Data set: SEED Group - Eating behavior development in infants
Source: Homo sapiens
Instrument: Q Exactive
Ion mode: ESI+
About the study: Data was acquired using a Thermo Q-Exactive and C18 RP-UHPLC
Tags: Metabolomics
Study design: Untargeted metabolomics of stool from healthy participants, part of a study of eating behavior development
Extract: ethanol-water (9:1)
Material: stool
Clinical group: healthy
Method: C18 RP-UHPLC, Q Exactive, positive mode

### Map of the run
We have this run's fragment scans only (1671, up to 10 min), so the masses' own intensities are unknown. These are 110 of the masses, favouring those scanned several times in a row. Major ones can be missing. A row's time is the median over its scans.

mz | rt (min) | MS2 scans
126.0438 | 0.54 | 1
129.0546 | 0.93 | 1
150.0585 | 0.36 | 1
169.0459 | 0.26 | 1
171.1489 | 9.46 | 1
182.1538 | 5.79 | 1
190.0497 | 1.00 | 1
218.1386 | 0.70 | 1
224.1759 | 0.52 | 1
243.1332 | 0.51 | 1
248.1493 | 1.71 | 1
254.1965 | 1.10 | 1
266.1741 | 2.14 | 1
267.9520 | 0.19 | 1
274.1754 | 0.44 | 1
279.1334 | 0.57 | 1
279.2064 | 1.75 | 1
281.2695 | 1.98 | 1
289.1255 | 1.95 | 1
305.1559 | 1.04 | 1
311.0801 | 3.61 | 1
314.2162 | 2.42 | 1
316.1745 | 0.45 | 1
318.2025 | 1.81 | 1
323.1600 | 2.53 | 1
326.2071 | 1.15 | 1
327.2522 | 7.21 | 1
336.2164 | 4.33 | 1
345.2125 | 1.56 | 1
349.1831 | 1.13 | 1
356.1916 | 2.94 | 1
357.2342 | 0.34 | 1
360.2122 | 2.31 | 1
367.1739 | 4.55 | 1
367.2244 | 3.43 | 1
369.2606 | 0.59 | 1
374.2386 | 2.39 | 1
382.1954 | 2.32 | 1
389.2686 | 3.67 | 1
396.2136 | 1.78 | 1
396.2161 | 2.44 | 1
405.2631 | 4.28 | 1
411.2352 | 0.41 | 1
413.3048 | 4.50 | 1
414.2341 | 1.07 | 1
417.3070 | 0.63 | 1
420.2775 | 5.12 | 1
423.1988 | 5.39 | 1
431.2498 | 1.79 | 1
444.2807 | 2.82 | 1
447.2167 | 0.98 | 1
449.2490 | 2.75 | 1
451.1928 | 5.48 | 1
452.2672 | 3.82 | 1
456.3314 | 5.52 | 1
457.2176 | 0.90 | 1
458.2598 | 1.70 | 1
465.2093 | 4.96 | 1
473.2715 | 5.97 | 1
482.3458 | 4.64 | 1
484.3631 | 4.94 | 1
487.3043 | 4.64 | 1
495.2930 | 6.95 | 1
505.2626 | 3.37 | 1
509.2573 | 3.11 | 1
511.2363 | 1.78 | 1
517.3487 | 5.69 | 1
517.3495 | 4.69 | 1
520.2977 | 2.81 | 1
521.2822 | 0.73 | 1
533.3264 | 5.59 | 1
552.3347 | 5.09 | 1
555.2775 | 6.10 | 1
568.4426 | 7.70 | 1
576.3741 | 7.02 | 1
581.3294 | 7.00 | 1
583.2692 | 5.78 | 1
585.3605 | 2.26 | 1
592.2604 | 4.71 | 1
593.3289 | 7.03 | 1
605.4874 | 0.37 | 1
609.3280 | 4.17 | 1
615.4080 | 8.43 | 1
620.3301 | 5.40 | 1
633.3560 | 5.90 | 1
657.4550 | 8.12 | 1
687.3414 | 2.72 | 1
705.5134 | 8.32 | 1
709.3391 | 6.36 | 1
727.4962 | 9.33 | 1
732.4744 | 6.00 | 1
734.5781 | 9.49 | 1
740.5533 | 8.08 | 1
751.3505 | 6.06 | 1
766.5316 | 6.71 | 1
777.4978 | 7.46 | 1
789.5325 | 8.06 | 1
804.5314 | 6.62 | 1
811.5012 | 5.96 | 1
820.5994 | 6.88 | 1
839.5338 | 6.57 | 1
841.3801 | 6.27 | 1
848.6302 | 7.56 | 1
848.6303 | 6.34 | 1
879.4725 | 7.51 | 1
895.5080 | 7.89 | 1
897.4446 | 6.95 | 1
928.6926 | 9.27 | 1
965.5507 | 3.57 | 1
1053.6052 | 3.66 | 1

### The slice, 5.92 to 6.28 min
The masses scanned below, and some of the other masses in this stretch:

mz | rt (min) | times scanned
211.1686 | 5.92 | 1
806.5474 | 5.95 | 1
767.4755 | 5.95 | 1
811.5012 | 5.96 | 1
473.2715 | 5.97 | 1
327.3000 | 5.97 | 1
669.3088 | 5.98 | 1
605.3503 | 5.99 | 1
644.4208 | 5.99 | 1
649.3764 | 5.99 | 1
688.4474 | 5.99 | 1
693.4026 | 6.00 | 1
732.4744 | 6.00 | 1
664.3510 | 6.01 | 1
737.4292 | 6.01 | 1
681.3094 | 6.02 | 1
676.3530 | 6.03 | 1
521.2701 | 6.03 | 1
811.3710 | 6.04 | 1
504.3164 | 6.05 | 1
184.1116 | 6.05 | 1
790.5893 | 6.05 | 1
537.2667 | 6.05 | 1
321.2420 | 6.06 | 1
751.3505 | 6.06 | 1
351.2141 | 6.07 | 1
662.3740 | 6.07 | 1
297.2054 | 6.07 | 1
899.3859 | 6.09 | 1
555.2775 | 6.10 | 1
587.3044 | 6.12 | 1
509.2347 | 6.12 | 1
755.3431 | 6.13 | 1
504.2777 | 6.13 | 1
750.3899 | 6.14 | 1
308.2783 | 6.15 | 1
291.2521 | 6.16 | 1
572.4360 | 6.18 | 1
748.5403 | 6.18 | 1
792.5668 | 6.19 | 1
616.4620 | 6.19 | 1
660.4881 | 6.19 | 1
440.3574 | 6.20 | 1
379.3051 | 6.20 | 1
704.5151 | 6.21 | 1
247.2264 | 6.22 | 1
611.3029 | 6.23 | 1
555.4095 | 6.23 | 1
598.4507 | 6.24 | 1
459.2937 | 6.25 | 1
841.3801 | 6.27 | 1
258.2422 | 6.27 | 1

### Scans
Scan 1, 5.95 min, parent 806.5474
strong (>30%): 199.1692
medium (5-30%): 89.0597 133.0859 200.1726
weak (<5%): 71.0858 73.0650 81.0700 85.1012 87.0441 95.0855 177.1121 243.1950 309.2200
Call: [M+NH4]+ of C38H76O16, probably CCCCCCCCCC(=O)OCCOCCOCCOCCOCCOCCOCCOCCOCCOCCOCCOCCOCCOCCO. Confidence 0.73. Class: Fatty Acyls.
Annotated peaks:
199.1692: C12H23O2+ (piece *CCOC(=O)CCCCCCCCC)
89.0597: C4H9O2+ (piece *CCOCCO)
Ranked candidates for C38H76O16 [M+NH4]+:
CCCCCCCCCC(=O)OCCOCCOCCOCCOCCOCCOCCOCCOCCOCCOCCOCCOCCOCCO (73%)
something else (27%)

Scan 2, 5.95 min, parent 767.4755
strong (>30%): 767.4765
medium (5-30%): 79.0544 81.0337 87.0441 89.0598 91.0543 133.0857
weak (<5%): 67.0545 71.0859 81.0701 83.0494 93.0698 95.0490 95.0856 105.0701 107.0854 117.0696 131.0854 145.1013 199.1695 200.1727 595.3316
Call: Likely formula C36H72O15 ([M+Na]+, ion C36H72NaO15+). This scan alone may not settle the call. Confidence 0.74.
Annotated peaks:
767.4765: C36H72NaO15+ (precursor)
595.3316: C26H52NaO13+
199.1695: C12H23O2+
145.1013: C11H13+
131.0854: C10H11+
117.0696: C9H9+
107.0854: C8H11+
105.0701: C8H9+
95.0856: C7H11+
95.0490: C6H7O+
93.0698: C7H9+
91.0543: C7H7+
89.0598: C4H9O2+
87.0441: C4H7O2+
83.0494: C5H7O+
81.0701: C6H9+
81.0337: C5H5O+
79.0544: C6H7+
71.0859: C5H11+
67.0545: C5H7+
Ranked candidates for C36H72O15 [M+Na]+:
CCCCCCCCCC(=O)OCCOCCOCCOCCOCCOCCOCCOCCOCCOCCOCCOCCOCCO (38%)
something else (62%)

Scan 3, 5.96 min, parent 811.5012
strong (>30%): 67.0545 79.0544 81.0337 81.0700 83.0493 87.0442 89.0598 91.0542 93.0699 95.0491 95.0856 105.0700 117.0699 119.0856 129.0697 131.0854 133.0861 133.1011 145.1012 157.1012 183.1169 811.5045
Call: Appears at about the same time as scan 1, and the two masses fit one molecule, C38H76O16, as [M+NH4]+ there and [M+Na]+ here. [M+Na]+ of C38H76O16; best candidate, uncertain: CCCCCCCCCC(=O)OCCOCCOCCOCCOCCOCCOCCOCCOCCOCCOCCOCCOCCOCCO. Another ion of the same compound would help confirm this. Confidence 0.68.
Annotated peaks:
811.5045: C38H76NaO16+ (precursor)
183.1169: C14H15+
157.1012: C12H13+
145.1012: C11H13+
131.0854: C10H11+
129.0697: C10H9+
119.0856: C9H11+
117.0699: C9H9+
105.0700: C8H9+
95.0856: C7H11+
95.0491: C6H7O+
93.0699: C7H9+
91.0542: C7H7+
89.0598: C4H9O2+
87.0442: C4H7O2+
83.0493: C5H7O+
81.0700: C6H9+
81.0337: C5H5O+
79.0544: C6H7+
67.0545: C5H7+

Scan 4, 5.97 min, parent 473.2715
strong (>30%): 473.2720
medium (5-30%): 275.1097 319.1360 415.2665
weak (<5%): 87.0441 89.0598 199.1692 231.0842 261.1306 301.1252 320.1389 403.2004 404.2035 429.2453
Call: [M+Na]+ of C22H42O9; best candidate, uncertain: CCCCCCCCCC(=O)OCCOCCOCCOCCOCCOCC(=O)O. Confidence 0.70.
Annotated peaks:
473.2720: C22H42NaO9+ (precursor)
319.1360: C12H24NaO8+
275.1097: C10H20NaO7+
261.1306: C10H22NaO6+
199.1692: C12H23O2+
Ranked candidates for C22H42O9 [M+Na]+:
CCCCCCCCCC(=O)OCCOCCOCCOCCOCCOCC(=O)O (70%)
something else (30%)

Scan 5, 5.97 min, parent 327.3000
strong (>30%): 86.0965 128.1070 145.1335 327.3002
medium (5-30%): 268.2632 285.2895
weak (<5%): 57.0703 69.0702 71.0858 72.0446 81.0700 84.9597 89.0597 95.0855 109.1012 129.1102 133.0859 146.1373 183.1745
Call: Likely formula C19H38N2O2 ([M+H]+, ion C19H39N2O2+). Confidence 0.99. Class: Carboximidic acids and derivatives.
Annotated peaks:
327.3002: C19H39N2O2+ (precursor)
285.2895: C17H37N2O+ (loss of C2H2O)
268.2632: C17H34NO+ (loss of C2H5NO)
145.1335: C7H17N2O+
128.1070: C7H14NO+
86.0965: C5H12N+
72.0446: C3H6NO+
Ranked candidates for C19H38N2O2 [M+H]+:
CCCCCCCCCCCC(=O)NCCCCCNC(C)=O (in silico) (21%)
something else (79%)

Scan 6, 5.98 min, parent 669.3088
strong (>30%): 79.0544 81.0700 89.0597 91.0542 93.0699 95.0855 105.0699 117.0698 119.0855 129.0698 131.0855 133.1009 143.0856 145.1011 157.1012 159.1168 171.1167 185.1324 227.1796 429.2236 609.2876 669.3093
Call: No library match. No formula scored well. Neutral losses: C2H4O2 to 609.2876. Low-mass fragments fit 171.1167 C13H15+, 159.1168 C12H15+, 157.1012 C12H13+, 145.1011 C11H13+, 143.0856 C11H11+, 131.0855 C10H11+, 129.0698 C10H9+, 119.0855 C9H11+, 117.0698 C9H9+, 105.0699 C8H9+, 95.0855 C7H11+, 93.0699 C7H9+, 91.0542 C7H7+, 89.0597 C4H9O2+, 81.0700 C6H9+, 79.0544 C6H7+.

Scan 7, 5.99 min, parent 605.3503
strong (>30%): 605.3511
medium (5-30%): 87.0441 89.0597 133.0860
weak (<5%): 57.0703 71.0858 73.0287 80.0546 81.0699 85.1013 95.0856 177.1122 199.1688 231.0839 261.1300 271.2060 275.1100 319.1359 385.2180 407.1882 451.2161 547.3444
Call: Likely formula C28H54O12 ([M+Na]+, ion C28H54NaO12+). Confidence 0.92.
Annotated peaks:
605.3511: C28H54NaO12+ (precursor)
407.1882: C16H32NaO10+
385.2180: C18H34NaO7+
319.1359: C12H24NaO8+
275.1100: C10H20NaO7+
271.2060: C19H27O+
261.1300: C10H22NaO6+
231.0839: C8H16NaO6+
199.1688: C12H23O2+
177.1122: C8H17O4+
95.0856: C7H11+
89.0597: C4H9O2+
87.0441: C4H7O2+
85.1013: C6H13+
81.0699: C6H9+
73.0287: C3H5O2+
71.0858: C5H11+
57.0703: C4H9+
Ranked candidates for C28H54O12 [M+Na]+:
CCCCCCCCCC(=O)OCCOCCOCCOCCOCCOCCOCCOCCOCC(=O)O (43%)
something else (57%)

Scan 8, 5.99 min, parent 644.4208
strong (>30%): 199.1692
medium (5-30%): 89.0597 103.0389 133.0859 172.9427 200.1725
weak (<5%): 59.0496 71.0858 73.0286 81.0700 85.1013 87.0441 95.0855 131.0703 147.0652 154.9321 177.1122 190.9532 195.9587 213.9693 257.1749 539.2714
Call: [M+NH4]+ of C30H58O13, probably CCCCCCCCCC(=O)OCCOCCOCCOCCOCCOCCOCCOCCOCCOCC(=O)O. Confidence 0.78.
Annotated peaks:
199.1692: C12H23O2+ (piece *CCOC(=O)CCCCCCCCC)
103.0389: C4H7O3+ (piece *CCOCC(=O)O)
89.0597: C4H9O2+
87.0441: C4H7O2+
Ranked candidates for C30H58O13 [M+NH4]+:
CCCCCCCCCC(=O)OCCOCCOCCOCCOCCOCCOCCOCCOCCOCC(=O)O (78%)
something else (22%)

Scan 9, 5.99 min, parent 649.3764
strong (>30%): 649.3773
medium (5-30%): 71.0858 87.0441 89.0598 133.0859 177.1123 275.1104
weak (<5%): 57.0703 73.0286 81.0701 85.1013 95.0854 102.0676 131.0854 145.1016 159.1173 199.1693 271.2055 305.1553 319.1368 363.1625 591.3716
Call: Appears at about the same time as scan 8, and the two masses fit one molecule, C30H58O13, as [M+NH4]+ there and [M+Na]+ here. [M+Na]+ of C30H58O13; best candidate, uncertain: CCCCCCCCCC(=O)OCCOCCOCCOCCOCCOCCOCCOCCOCCOCC(=O)O. This scan alone may not settle the call. Confidence 0.60.
Annotated peaks:
649.3773: C30H58NaO13+ (precursor)
363.1625: C14H28NaO9+
275.1104: C10H20NaO7+
271.2055: C19H27O+
199.1693: C12H23O2+
177.1123: C8H17O4+
159.1173: C12H15+
145.1016: C11H13+
131.0854: C10H11+
95.0854: C7H11+
89.0598: C4H9O2+
87.0441: C4H7O2+
85.1013: C6H13+
81.0701: C6H9+
73.0286: C3H5O2+
71.0858: C5H11+
57.0703: C4H9+
Ranked candidates for C30H58O13 [M+Na]+:
CCCCCCCCCC(=O)OCCOCCOCCOCCOCCOCCOCCOCCOCCOCC(=O)O (60%)
something else (40%)

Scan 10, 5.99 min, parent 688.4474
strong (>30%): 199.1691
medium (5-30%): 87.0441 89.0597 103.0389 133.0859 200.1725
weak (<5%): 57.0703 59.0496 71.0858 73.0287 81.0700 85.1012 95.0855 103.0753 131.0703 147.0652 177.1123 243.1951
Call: [M+NH4]+ of C32H62O14; best candidate, uncertain: CCCCCCCCCC(=O)OCCOCCOCCOCCOCCOCCOCCOCCOCCOCCOCC(=O)O. Confidence 0.50. Class: Carboxylic acids and derivatives.
Annotated peaks:
199.1691: C12H23O2+
103.0389: C4H7O3+
89.0597: C4H9O2+
87.0441: C4H7O2+
Ranked candidates for C32H62O14 [M+NH4]+:
CCCCCCCCCC(=O)OCCOCCOCCOCCOCCOCCOCCOCCOCCOCCOCC(=O)O (50%)
CCCCCCCCCC(=O)OCCOC(=O)COCCOCCOCCOCCOCCOCCOCCOCCOCCO (in silico) (5%)
something else (45%)

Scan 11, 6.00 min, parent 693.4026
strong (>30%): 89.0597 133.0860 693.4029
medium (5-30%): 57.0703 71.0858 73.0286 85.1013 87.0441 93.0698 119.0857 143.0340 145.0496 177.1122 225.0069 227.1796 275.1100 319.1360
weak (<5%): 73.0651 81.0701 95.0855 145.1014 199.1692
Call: Comes out with scan 10, and together they fit one molecule, C32H62O14, as [M+NH4]+ there and [M+Na]+ here. The ion is then C32H62NaO14+.
Annotated peaks:
693.4029: C32H62NaO14+ (precursor)
319.1360: C12H24NaO8+
275.1100: C10H20NaO7+
227.1796: C17H23+
199.1692: C12H23O2+
177.1122: C8H17O4+
145.1014: C11H13+
145.0496: C6H9O4+
143.0340: C6H7O4+
119.0857: C9H11+
95.0855: C7H11+
93.0698: C7H9+
89.0597: C4H9O2+
87.0441: C4H7O2+
85.1013: C6H13+
81.0701: C6H9+
73.0651: C4H9O+
73.0286: C3H5O2+
71.0858: C5H11+
57.0703: C4H9+
Ranked candidates for C32H62O14 [M+Na]+:
CCCCCCCCCC(=O)OCCOCCOCCOCCOCCOCCOCCOCCOCCOCCOCC(=O)O (38%)
something else (62%)

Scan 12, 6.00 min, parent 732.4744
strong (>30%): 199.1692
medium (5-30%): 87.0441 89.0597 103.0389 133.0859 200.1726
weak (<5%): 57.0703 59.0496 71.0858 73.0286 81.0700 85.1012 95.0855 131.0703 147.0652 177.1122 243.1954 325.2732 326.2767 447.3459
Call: [M+NH4]+ of C34H66O15; best candidate, uncertain: CCCCCCCCCC(=O)OCCOCCOCCOCCOCCOCCOCCOCCOCCOCCOCCOCC(=O)O. Confidence 0.56. Class: Carboxylic acids and derivatives.
Annotated peaks:
199.1692: C12H23O2+
103.0389: C4H7O3+
89.0597: C4H9O2+
87.0441: C4H7O2+
Ranked candidates for C34H66O15 [M+NH4]+:
CCCCCCCCCC(=O)OCCOCCOCCOCCOCCOCCOCCOCCOCCOCCOCCOCC(=O)O (56%)
CCCCCCCCCC(=O)OCCOC(=O)COCCOCCOCCOCCOCCOCCOCCOCCOCCOCCO (in silico) (5%)
something else (39%)

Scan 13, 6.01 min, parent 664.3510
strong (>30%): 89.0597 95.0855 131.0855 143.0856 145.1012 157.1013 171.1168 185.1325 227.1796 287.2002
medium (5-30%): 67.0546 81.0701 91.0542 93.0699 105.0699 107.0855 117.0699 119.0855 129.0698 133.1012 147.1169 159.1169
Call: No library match. Candidate ion formulas, none certain: C31H54NO14+ 0.26. Low-mass fragments fit 171.1168 C13H15+, 159.1169 C12H15+, 157.1013 C12H13+, 147.1169 C11H15+, 145.1012 C11H13+, 143.0856 C11H11+, 131.0855 C10H11+, 129.0698 C10H9+, 119.0855 C9H11+, 117.0699 C9H9+, 107.0855 C8H11+, 105.0699 C8H9+, 95.0855 C7H11+, 93.0699 C7H9+, 91.0542 C7H7+, 89.0597 C4H9O2+, 81.0701 C6H9+, 67.0546 C5H7+.

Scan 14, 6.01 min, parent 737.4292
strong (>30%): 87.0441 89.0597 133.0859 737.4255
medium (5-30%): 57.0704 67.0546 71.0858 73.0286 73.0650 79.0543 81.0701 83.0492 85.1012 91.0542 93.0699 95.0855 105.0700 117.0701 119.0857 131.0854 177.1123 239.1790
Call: Comes out with scan 12, and together they fit one molecule, C34H66O15, as [M+NH4]+ there and [M+Na]+ here. [M+Na]+ of C34H66O15; best candidate, uncertain: CCCCCCCCCC(=O)OCCOCCOCCOCCOCCOCCOCCOCCOCCOCCOCCOCC(=O)O. Another ion of the same compound would help confirm this. Confidence 0.51.
Annotated peaks:
737.4255: C34H66NaO15+ (precursor)
239.1790: C18H23+
177.1123: C8H17O4+
131.0854: C10H11+
119.0857: C9H11+
117.0701: C9H9+
105.0700: C8H9+
95.0855: C7H11+
93.0699: C7H9+
91.0542: C7H7+
89.0597: C4H9O2+
87.0441: C4H7O2+
85.1012: C6H13+
83.0492: C5H7O+
81.0701: C6H9+
79.0543: C6H7+
73.0650: C4H9O+
73.0286: C3H5O2+
71.0858: C5H11+
67.0546: C5H7+
57.0704: C4H9+

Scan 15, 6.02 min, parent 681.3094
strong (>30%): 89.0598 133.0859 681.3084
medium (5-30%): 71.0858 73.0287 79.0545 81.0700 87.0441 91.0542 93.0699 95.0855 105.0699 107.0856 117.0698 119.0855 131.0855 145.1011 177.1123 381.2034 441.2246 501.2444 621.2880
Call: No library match. Candidate ion formulas, none certain: C32H50NaO14+ 0.19. Neutral losses: C2H4O2 to 621.2880, C6H12O6 to 501.2444. Low-mass fragments fit 145.1011 C11H13+, 131.0855 C10H11+, 119.0855 C9H11+, 117.0698 C9H9+, 107.0856 C8H11+, 105.0699 C8H9+, 95.0855 C7H11+, 93.0699 C7H9+, 91.0542 C7H7+, 89.0598 C4H9O2+, 87.0441 C4H7O2+, 81.0700 C6H9+, 79.0545 C6H7+, 73.0287 C3H5O2+, 71.0858 C5H11+.

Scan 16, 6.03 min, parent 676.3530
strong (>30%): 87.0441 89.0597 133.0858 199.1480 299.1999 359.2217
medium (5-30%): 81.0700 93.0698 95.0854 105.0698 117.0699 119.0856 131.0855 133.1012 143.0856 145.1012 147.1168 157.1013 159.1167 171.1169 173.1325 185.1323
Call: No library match. Candidate ion formulas, none certain: C32H54NO14+ 0.48. Low-mass fragments fit 173.1325 C13H17+, 171.1169 C13H15+, 159.1167 C12H15+, 157.1013 C12H13+, 147.1168 C11H15+, 145.1012 C11H13+, 143.0856 C11H11+, 131.0855 C10H11+, 119.0856 C9H11+, 117.0699 C9H9+, 105.0698 C8H9+, 95.0854 C7H11+, 93.0698 C7H9+, 89.0597 C4H9O2+, 87.0441 C4H7O2+, 81.0700 C6H9+.

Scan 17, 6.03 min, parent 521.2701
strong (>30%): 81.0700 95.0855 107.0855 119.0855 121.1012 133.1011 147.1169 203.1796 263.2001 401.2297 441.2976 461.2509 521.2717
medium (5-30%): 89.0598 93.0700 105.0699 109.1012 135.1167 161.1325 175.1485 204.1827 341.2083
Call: Ion formula probably C26H42NaO9+. Confidence 0.63.
Annotated peaks:
521.2717: C26H42NaO9+ (precursor)
461.2509: C24H38NaO7+ (loss of C2H4O2)
401.2297: C22H34NaO5+
341.2083: C20H30NaO3+
263.2001: C17H27O2+
203.1796: C15H23+
175.1485: C13H19+
161.1325: C12H17+
147.1169: C11H15+
135.1167: C10H15+
121.1012: C9H13+
119.0855: C9H11+
109.1012: C8H13+
107.0855: C8H11+
105.0699: C8H9+
95.0855: C7H11+
93.0700: C7H9+
89.0598: C4H9O2+
81.0700: C6H9+

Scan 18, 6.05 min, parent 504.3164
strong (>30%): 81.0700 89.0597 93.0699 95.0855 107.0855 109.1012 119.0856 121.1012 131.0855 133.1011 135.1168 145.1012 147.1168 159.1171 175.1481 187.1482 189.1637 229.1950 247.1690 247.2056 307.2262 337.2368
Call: Ion formula probably C25H46NO9+. Confidence 0.57.
Annotated peaks:
337.2368: C20H33O4+
307.2262: C19H31O3+
247.2056: C17H27O+
247.1690: C16H23O2+
229.1950: C17H25+
189.1637: C14H21+
187.1482: C14H19+
175.1481: C13H19+
159.1171: C12H15+
147.1168: C11H15+
145.1012: C11H13+
135.1168: C10H15+
131.0855: C10H11+
121.1012: C9H13+
119.0856: C9H11+
109.1012: C8H13+
107.0855: C8H11+
95.0855: C7H11+
93.0699: C7H9+
89.0597: C4H9O2+
81.0700: C6H9+

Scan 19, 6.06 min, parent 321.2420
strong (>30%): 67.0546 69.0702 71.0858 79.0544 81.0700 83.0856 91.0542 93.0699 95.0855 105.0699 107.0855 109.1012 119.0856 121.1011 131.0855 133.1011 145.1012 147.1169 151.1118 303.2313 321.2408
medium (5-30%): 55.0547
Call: Level 4: C20H32O3 | [M+H]+.
Annotated peaks:
321.2408: C20H33O3+ (precursor)
303.2313: C20H31O2+ (loss of H2O)
151.1118: C10H15O+
147.1169: C11H15+
145.1012: C11H13+
131.0855: C10H11+
121.1011: C9H13+
119.0856: C9H11+
109.1012: C8H13+
107.0855: C8H11+
105.0699: C8H9+
95.0855: C7H11+
93.0699: C7H9+
91.0542: C7H7+
83.0856: C6H11+
81.0700: C6H9+
79.0544: C6H7+
71.0858: C5H11+
69.0702: C5H9+
67.0546: C5H7+
55.0547: C4H7+

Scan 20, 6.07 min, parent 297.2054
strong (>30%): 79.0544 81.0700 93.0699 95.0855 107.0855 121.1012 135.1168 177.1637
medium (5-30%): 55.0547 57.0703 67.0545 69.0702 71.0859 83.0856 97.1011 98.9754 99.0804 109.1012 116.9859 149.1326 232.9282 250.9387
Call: Formula only (level 4): C17H28O4, [M+H]+.
Annotated peaks:
177.1637: C13H21+
149.1326: C11H17+
135.1168: C10H15+
121.1012: C9H13+
109.1012: C8H13+
107.0855: C8H11+
99.0804: C6H11O+
97.1011: C7H13+
95.0855: C7H11+
93.0699: C7H9+
83.0856: C6H11+
81.0700: C6H9+
79.0544: C6H7+
71.0859: C5H11+
69.0702: C5H9+
67.0545: C5H7+
57.0703: C4H9+
55.0547: C4H7+

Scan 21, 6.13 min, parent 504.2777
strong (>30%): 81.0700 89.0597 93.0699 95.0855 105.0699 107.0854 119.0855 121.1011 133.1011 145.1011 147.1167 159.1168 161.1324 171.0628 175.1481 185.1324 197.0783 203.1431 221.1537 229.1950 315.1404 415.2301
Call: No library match. No formula scored well. Low-mass fragments fit 161.1324 C12H17+, 159.1168 C12H15+, 147.1167 C11H15+, 145.1011 C11H13+, 121.1011 C9H13+, 119.0855 C9H11+, 107.0854 C8H11+, 105.0699 C8H9+, 95.0855 C7H11+, 93.0699 C7H9+, 89.0597 C4H9O2+, 81.0700 C6H9+.

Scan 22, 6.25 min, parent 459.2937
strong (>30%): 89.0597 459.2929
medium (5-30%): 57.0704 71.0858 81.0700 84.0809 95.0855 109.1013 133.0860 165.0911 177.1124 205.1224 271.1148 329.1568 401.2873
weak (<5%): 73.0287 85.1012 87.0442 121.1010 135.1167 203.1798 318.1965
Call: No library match. No formula scored well. Low-mass fragments fit 135.1167 C10H15+, 121.1010 C9H13+, 109.1013 C8H13+, 95.0855 C7H11+, 89.0597 C4H9O2+, 87.0442 C4H7O2+, 85.1012 C6H13+, 84.0809 C5H10N+, 81.0700 C6H9+, 73.0287 C3H5O2+, 71.0858 C5H11+, 57.0704 C4H9+.

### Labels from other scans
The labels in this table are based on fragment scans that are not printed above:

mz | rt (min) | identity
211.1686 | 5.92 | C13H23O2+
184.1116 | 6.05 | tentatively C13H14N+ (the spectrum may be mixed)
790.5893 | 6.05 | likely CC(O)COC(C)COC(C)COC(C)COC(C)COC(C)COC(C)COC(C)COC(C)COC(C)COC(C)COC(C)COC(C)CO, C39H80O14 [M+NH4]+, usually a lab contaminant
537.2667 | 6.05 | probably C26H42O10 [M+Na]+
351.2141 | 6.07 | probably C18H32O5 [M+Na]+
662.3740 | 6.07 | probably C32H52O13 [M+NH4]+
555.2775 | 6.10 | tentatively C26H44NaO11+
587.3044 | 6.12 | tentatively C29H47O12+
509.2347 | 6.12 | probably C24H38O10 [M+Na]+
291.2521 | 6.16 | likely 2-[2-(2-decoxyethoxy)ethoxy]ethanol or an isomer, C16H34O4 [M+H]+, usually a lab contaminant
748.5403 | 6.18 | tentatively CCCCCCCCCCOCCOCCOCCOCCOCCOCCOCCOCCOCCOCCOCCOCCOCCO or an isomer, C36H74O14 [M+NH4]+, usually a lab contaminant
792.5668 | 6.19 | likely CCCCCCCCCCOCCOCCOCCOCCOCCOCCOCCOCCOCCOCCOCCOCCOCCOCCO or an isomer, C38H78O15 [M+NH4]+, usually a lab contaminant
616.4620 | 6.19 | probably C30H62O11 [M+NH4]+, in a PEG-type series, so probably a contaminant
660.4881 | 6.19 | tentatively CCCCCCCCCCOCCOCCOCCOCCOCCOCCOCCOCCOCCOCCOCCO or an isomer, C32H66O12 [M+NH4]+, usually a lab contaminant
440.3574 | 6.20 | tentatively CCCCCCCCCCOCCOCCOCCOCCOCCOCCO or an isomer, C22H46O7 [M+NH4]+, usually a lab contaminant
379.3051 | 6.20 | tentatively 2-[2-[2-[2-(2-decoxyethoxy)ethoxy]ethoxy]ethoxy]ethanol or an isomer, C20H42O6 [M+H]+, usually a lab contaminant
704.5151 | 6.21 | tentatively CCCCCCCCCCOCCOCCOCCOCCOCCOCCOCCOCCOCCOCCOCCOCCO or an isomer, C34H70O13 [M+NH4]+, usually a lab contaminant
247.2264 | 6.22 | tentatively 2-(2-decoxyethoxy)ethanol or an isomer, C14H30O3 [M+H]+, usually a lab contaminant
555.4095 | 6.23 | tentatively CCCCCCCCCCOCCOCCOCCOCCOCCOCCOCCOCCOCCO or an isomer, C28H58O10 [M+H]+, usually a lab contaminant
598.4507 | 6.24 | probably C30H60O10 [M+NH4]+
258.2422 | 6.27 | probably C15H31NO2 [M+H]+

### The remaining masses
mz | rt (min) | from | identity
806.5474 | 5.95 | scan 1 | likely CCCCCCCCCC(=O)OCCOCCOCCOCCOCCOCCOCCOCCOCCOCCOCCOCCOCCOCCO, C38H76O16 [M+NH4]+, usually a lab contaminant
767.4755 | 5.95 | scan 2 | probably C36H72O15 [M+Na]+
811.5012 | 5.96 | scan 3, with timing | probably [M+Na]+ of the molecule that gives 806.5474 (C38H76O16), usually a lab contaminant
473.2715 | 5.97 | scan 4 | tentatively CCCCCCCCCC(=O)OCCOCCOCCOCCOCCOCC(=O)O, C22H42O9 [M+Na]+, usually a lab contaminant
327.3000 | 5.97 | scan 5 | probably C19H38N2O2 [M+H]+
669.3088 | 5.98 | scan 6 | unlabelled
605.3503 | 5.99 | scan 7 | probably C28H54O12 [M+Na]+
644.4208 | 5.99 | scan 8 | likely CCCCCCCCCC(=O)OCCOCCOCCOCCOCCOCCOCCOCCOCCOCC(=O)O, C30H58O13 [M+NH4]+, usually a lab contaminant
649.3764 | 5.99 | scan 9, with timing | probably [M+Na]+ of the molecule that gives 644.4208 (C30H58O13), usually a lab contaminant
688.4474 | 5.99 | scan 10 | tentatively CCCCCCCCCC(=O)OCCOCCOCCOCCOCCOCCOCCOCCOCCOCCOCC(=O)O, C32H62O14 [M+NH4]+, usually a lab contaminant
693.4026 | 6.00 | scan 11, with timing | probably [M+Na]+ of the molecule that gives 688.4474 (C32H62O14), usually a lab contaminant
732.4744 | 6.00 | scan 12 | tentatively CCCCCCCCCC(=O)OCCOCCOCCOCCOCCOCCOCCOCCOCCOCCOCCOCC(=O)O, C34H66O15 [M+NH4]+, usually a lab contaminant
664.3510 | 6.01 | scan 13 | unlabelled
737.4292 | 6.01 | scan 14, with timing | probably [M+Na]+ of the molecule that gives 732.4744 (C34H66O15), usually a lab contaminant
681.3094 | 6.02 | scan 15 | unlabelled
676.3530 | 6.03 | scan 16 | unlabelled
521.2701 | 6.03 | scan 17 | tentatively C26H42NaO9+
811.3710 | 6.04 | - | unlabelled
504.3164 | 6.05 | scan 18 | tentatively C25H46NO9+
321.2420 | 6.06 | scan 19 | probably C20H32O3 [M+H]+
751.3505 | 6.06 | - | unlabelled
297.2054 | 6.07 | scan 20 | probably C17H28O4 [M+H]+
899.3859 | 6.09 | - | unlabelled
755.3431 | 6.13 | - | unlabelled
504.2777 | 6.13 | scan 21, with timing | probably [M+NH4]+ of the molecule that gives 509.2347 (C24H38O10)
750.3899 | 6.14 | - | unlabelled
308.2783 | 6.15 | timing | probably [M+NH4]+ of the molecule that gives 291.2521 (likely 2-[2-(2-decoxyethoxy)ethoxy]ethanol or an isomer), usually a lab contaminant
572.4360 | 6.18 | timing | probably [M+NH4]+ of the molecule that gives 555.4095 (tentatively CCCCCCCCCCOCCOCCOCCOCCOCCOCCOCCOCCOCCO or an isomer), usually a lab contaminant
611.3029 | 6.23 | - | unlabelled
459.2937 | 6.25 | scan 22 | unlabelled
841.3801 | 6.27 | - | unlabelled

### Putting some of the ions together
- At 5.95 min, 2 masses probably come from one molecule, likely CCCCCCCCCC(=O)OCCOCCOCCOCCOCCOCCOCCOCCOCCOCCOCCOCCOCCOCCO (C38H76O16), usually a lab contaminant: 806.5474 [M+NH4]+ and 811.5012 [M+Na]+.
- At 5.99 min, 2 masses probably come from one molecule, likely CCCCCCCCCC(=O)OCCOCCOCCOCCOCCOCCOCCOCCOCCOCC(=O)O (C30H58O13), usually a lab contaminant: 644.4208 [M+NH4]+ and 649.3764 [M+Na]+.
- At 5.99 min, 2 masses probably come from one molecule, tentatively CCCCCCCCCC(=O)OCCOCCOCCOCCOCCOCCOCCOCCOCCOCCOCC(=O)O (C32H62O14), usually a lab contaminant: 688.4474 [M+NH4]+ and 693.4026 [M+Na]+.
- At 6.00 min, 2 masses probably come from one molecule, tentatively CCCCCCCCCC(=O)OCCOCCOCCOCCOCCOCCOCCOCCOCCOCCOCCOCC(=O)O (C34H66O15), usually a lab contaminant: 732.4744 [M+NH4]+ and 737.4292 [M+Na]+.
- At 6.12 min, 2 masses probably come from one molecule, C24H38O10: 509.2347 [M+Na]+ and 504.2777 [M+NH4]+.
- At 6.16 min, 2 masses probably come from one molecule, likely 2-[2-(2-decoxyethoxy)ethoxy]ethanol or an isomer (C16H34O4), usually a lab contaminant: 291.2521 [M+H]+ and 308.2783 [M+NH4]+.
- At 6.23 min, 2 masses probably come from one molecule, tentatively CCCCCCCCCCOCCOCCOCCOCCOCCOCCOCCOCCOCCO or an isomer (C28H58O10), usually a lab contaminant: 555.4095 [M+H]+ and 572.4360 [M+NH4]+.